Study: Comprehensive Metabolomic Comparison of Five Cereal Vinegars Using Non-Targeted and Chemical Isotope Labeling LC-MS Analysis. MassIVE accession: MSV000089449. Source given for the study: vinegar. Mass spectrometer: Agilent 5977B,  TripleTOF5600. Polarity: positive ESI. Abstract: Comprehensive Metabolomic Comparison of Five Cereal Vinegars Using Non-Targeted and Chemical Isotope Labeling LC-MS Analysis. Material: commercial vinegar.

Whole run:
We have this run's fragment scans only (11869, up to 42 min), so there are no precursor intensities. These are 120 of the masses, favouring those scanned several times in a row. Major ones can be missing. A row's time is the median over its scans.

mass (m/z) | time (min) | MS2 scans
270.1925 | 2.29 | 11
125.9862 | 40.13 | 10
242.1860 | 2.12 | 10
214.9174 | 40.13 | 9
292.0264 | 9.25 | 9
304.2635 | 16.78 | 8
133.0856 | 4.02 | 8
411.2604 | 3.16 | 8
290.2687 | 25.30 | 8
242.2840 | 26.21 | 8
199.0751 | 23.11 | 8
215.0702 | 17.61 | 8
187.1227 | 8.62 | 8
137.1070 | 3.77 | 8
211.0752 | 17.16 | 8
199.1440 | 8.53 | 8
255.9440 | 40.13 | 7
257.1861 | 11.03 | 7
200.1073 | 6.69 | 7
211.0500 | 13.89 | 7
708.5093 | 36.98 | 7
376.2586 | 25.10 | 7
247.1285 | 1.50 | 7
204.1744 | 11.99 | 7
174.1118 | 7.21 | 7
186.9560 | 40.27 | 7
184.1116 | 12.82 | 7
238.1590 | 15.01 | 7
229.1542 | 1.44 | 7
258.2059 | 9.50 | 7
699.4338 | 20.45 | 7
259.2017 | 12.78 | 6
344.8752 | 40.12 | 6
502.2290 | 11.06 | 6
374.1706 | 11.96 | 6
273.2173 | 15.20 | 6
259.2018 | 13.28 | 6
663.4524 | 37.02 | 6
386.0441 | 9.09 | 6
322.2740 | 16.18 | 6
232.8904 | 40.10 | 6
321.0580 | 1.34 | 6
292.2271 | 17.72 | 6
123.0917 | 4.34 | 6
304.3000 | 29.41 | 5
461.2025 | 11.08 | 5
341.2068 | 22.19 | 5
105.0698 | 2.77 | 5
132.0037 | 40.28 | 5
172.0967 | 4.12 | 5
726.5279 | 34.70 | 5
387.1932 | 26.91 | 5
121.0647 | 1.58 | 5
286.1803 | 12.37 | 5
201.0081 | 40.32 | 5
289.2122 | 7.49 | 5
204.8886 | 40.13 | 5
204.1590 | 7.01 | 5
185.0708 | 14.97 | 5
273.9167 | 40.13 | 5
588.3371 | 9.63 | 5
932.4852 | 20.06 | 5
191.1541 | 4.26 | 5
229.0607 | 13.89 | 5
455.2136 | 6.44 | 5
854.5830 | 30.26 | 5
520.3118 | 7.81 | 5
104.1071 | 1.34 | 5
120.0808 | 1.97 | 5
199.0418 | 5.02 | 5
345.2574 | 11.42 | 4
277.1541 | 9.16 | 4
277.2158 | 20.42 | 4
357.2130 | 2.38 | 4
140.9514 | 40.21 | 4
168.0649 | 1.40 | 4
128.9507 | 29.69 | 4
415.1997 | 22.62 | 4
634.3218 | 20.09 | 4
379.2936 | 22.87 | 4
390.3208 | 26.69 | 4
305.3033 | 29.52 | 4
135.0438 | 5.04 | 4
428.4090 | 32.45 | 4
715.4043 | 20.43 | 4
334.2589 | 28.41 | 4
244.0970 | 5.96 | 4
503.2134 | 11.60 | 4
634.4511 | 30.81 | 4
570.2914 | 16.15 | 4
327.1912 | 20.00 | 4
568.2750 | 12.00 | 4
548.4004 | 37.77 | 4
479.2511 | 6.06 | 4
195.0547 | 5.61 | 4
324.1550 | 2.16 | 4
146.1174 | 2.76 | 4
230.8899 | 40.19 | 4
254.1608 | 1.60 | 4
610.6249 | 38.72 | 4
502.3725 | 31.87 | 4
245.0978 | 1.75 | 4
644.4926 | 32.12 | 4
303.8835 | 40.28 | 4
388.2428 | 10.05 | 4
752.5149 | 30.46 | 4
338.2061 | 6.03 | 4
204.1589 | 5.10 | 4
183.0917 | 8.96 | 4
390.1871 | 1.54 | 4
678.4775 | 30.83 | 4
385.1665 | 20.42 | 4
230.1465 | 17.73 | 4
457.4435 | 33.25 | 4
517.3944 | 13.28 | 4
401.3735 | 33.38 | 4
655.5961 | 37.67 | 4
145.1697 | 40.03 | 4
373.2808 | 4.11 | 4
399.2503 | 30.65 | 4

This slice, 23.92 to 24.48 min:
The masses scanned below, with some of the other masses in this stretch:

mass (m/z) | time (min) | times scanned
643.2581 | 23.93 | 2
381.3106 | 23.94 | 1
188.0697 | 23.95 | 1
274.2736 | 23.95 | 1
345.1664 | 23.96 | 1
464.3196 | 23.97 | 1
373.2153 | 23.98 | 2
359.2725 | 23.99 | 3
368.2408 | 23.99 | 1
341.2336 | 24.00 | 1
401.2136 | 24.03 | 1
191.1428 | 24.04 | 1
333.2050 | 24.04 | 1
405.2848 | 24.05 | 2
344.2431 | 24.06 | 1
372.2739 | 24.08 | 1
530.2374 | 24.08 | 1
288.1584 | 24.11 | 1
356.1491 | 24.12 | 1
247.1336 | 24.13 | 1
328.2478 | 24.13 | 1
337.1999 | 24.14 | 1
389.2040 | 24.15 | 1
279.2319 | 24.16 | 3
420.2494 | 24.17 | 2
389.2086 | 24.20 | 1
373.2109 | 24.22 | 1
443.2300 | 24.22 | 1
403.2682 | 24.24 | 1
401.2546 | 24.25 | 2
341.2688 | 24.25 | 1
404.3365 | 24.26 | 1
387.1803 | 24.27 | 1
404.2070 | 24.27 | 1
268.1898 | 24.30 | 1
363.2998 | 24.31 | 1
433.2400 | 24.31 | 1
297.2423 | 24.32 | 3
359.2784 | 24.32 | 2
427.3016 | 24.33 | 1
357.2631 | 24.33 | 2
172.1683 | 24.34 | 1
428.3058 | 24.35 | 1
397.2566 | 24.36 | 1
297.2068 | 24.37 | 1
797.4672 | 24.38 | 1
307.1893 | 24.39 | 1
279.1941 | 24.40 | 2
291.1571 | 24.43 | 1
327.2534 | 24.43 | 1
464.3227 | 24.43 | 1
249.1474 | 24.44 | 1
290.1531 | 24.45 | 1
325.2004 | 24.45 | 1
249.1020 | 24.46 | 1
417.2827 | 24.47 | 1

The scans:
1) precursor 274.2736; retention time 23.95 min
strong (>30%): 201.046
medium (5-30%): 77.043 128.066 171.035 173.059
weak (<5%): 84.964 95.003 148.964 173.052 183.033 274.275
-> Best ion formula, uncertain: C16H36NO2+. Some main peaks are unassigned, so the spectrum may be mixed.

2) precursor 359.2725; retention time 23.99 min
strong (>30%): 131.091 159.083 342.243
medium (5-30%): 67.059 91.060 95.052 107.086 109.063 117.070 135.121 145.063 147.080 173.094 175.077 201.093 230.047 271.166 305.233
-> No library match. Formula: undetermined. By mass alone: 117.070 C9H9+, 107.086 C8H11+.

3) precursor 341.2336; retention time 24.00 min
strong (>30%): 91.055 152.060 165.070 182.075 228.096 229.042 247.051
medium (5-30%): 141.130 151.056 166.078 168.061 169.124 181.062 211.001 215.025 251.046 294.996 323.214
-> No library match. Formula: undetermined. By mass alone: 169.124 C10H17O2+, 91.055 C7H7+. Often a marker: 91.055 (benzyl or tropylium); isomers are possible.

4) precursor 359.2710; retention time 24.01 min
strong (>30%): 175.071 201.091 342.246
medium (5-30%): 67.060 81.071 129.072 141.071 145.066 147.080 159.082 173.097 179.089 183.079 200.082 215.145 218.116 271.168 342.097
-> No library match. Formula: undetermined. Mass differences fit NH3 to 342.246. By mass alone: 141.071 C11H9+, 81.071 C6H9+.

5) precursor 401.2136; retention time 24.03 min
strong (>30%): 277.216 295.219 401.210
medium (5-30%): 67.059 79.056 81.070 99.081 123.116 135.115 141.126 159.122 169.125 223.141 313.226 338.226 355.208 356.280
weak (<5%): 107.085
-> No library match. Formula: undetermined. Mass differences fit CH2O2 to 355.208. By mass alone: 81.070 C6H9+.

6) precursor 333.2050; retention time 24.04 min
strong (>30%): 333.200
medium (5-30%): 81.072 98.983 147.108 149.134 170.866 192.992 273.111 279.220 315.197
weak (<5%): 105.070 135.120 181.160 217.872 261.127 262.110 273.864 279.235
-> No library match. Formula: undetermined. Mass differences fit H2O to 315.197. By mass alone: 105.070 C8H9+.

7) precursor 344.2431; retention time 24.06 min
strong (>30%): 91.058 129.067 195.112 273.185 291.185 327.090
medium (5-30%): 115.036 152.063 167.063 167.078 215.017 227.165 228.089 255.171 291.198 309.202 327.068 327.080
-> Best ion formula, uncertain: C18H34NO5+. Some main peaks are unassigned, so the spectrum may be mixed.

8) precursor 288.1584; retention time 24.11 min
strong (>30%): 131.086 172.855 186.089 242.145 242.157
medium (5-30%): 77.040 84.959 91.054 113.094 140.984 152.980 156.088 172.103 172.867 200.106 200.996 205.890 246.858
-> Ion C17H22NO3+, likely [M+H]+ of C17H21NO3; structure open. Some main peaks are unassigned, so the spectrum may be mixed.

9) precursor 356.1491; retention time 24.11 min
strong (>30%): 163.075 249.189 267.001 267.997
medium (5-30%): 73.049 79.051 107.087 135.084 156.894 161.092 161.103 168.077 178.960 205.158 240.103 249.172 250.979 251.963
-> Ion C20H22NO5+, likely [M+H]+ of C20H21NO5; structure open.

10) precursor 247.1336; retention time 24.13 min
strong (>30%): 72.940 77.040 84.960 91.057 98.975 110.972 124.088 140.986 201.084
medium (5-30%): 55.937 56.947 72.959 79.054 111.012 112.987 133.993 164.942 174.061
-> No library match. Formula: undetermined. By mass alone: 79.054 C6H7+, 77.040 C6H5+.

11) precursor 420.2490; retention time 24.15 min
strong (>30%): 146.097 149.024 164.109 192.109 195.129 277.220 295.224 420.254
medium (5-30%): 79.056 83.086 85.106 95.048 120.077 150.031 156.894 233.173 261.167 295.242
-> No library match. Formula: undetermined. By mass alone: 146.097 C10H12N+, 83.086 C6H11+.

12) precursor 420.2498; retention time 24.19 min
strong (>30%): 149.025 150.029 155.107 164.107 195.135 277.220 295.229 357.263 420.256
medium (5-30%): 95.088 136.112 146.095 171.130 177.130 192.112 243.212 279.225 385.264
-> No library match. Formula: undetermined. By mass alone: 136.112 C9H14N+.

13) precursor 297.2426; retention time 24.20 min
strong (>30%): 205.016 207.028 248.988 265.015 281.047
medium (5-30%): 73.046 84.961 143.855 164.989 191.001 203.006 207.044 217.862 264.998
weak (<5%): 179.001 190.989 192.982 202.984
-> Reads as siloxane background ion. Confidence 0.95.

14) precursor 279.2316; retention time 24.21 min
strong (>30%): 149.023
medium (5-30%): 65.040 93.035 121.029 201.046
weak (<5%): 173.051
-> Best ion formula, uncertain: C18H31O2+. This spectrum alone may not be enough to confirm it. Some main peaks are unassigned, so the spectrum may be mixed.

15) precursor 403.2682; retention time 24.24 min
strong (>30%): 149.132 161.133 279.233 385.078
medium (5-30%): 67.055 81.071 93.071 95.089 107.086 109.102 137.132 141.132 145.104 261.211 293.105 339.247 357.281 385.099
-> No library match. Formula: undetermined. By mass alone: 161.133 C12H17+, 149.132 C11H17+, 137.132 C10H17+, 109.102 C8H13+, 107.086 C8H11+, 93.071 C7H9+, 67.055 C5H7+.

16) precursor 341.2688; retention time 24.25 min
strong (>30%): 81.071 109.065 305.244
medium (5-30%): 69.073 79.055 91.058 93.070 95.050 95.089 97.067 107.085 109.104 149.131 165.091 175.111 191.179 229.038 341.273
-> The ion is C20H37O4+. Confidence 1.00.
Peaks: 79.055 C6H7+ | 81.071 C6H9+ | 93.070 C7H9+ | 95.050 C6H7O+ | 107.085 C8H11+ | 109.065 C7H9O+ | 165.091 C10H13O2+ | 175.111 C12H15O+ | 191.179 C14H23+ | 341.273 precursor

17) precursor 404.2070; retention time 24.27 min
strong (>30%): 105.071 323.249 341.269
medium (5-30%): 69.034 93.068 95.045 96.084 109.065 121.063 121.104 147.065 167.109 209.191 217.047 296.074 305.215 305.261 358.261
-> Best ion formula, uncertain: C22H30NO6+. Some main peaks are unassigned, so the spectrum may be mixed.

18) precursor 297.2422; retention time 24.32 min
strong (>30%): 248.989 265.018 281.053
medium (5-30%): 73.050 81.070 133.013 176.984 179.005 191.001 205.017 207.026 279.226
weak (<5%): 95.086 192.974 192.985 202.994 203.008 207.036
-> Reads as siloxane background ion. Confidence 0.95.

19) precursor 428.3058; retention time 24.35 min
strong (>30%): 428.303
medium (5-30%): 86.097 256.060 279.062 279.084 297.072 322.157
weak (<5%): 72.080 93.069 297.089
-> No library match. Formula: undetermined. By mass alone: 86.097 C5H12N+, 72.080 C4H10N+. Often a marker: 86.097 (leucine or isoleucine immonium); isomers are possible.

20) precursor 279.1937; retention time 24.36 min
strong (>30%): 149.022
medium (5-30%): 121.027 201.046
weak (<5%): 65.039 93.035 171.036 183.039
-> Best ion formula, uncertain: C17H27O3+. A better scan would help confirm this.

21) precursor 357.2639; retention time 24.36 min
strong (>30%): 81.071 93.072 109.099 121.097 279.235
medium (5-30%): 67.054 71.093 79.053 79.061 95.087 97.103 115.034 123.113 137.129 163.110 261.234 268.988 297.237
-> Best ion formula, uncertain: C20H37O5+. A better scan would help confirm this. Some main peaks are unassigned, so the spectrum may be mixed.

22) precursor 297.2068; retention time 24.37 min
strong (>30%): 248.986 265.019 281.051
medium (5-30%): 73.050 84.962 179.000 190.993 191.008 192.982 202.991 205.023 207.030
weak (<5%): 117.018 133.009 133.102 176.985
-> Reads as siloxane background ion. Confidence 0.95.

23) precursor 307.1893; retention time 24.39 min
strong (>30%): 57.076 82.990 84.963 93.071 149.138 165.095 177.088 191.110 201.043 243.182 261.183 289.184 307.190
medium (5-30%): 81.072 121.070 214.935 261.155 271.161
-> Best ion formula, uncertain: C18H27O4+. Some main peaks are unassigned, so the spectrum may be mixed.

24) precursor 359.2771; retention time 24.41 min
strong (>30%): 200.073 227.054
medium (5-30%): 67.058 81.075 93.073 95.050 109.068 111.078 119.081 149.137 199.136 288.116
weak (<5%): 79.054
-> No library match. Formula: undetermined. By mass alone: 119.081 C4H11N2O2+, 95.050 C6H7O+.

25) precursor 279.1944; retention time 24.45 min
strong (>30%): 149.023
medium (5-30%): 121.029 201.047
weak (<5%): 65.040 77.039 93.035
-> Ion C17H27O3+, likely [M+H]+ of C17H26O3; structure open.

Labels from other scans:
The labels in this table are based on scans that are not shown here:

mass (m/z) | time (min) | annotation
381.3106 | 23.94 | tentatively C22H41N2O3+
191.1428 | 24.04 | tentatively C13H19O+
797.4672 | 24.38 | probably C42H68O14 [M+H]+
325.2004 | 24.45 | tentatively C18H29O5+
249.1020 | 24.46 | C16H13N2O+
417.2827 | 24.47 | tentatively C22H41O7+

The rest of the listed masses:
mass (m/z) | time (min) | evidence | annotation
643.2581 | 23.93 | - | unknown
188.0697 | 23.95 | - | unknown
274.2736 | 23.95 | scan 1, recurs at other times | tentatively C16H36NO2+ (the spectrum may be mixed) (perhaps background, or a peak's tail)
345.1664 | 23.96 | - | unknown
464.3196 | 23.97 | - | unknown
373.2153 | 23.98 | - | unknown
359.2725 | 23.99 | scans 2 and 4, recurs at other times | unknown (perhaps background, or a peak's tail)
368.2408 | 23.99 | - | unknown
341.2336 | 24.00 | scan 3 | unknown
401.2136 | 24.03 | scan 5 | unknown
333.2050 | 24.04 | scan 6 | unknown
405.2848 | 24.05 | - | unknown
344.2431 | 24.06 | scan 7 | tentatively C18H34NO5+ (the spectrum may be mixed)
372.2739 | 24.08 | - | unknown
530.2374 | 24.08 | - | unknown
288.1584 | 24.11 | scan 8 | probably C17H21NO3 [M+H]+ (the spectrum may be mixed)
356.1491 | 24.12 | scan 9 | probably C20H21NO5 [M+H]+
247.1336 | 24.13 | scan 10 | unknown
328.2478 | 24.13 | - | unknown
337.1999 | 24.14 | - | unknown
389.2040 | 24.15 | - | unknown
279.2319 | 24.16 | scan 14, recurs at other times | tentatively C18H31O2+ (the spectrum may be mixed) (perhaps background, or a peak's tail)
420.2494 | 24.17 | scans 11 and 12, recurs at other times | unknown (perhaps background, or a peak's tail)
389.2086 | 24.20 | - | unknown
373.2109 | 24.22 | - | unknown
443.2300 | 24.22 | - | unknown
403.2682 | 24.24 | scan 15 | unknown
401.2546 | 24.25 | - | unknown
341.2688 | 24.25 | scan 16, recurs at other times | C20H37O4+ (perhaps background, or a peak's tail)
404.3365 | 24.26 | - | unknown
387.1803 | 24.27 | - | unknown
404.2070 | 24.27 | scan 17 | tentatively C22H30NO6+ (the spectrum may be mixed)
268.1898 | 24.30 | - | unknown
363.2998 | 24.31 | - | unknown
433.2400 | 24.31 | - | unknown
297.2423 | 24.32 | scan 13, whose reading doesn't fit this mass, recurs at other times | unknown (perhaps background, or a peak's tail)
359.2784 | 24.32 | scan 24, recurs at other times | unknown (perhaps background, or a peak's tail)
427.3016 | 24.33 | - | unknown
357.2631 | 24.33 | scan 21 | tentatively C20H37O5+ (the spectrum may be mixed)
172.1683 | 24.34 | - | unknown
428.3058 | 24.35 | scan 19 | unknown
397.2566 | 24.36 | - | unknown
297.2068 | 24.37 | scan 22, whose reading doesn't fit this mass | unknown
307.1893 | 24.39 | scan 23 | tentatively C18H27O4+ (the spectrum may be mixed)
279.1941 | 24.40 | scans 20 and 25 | probably C17H26O3 [M+H]+
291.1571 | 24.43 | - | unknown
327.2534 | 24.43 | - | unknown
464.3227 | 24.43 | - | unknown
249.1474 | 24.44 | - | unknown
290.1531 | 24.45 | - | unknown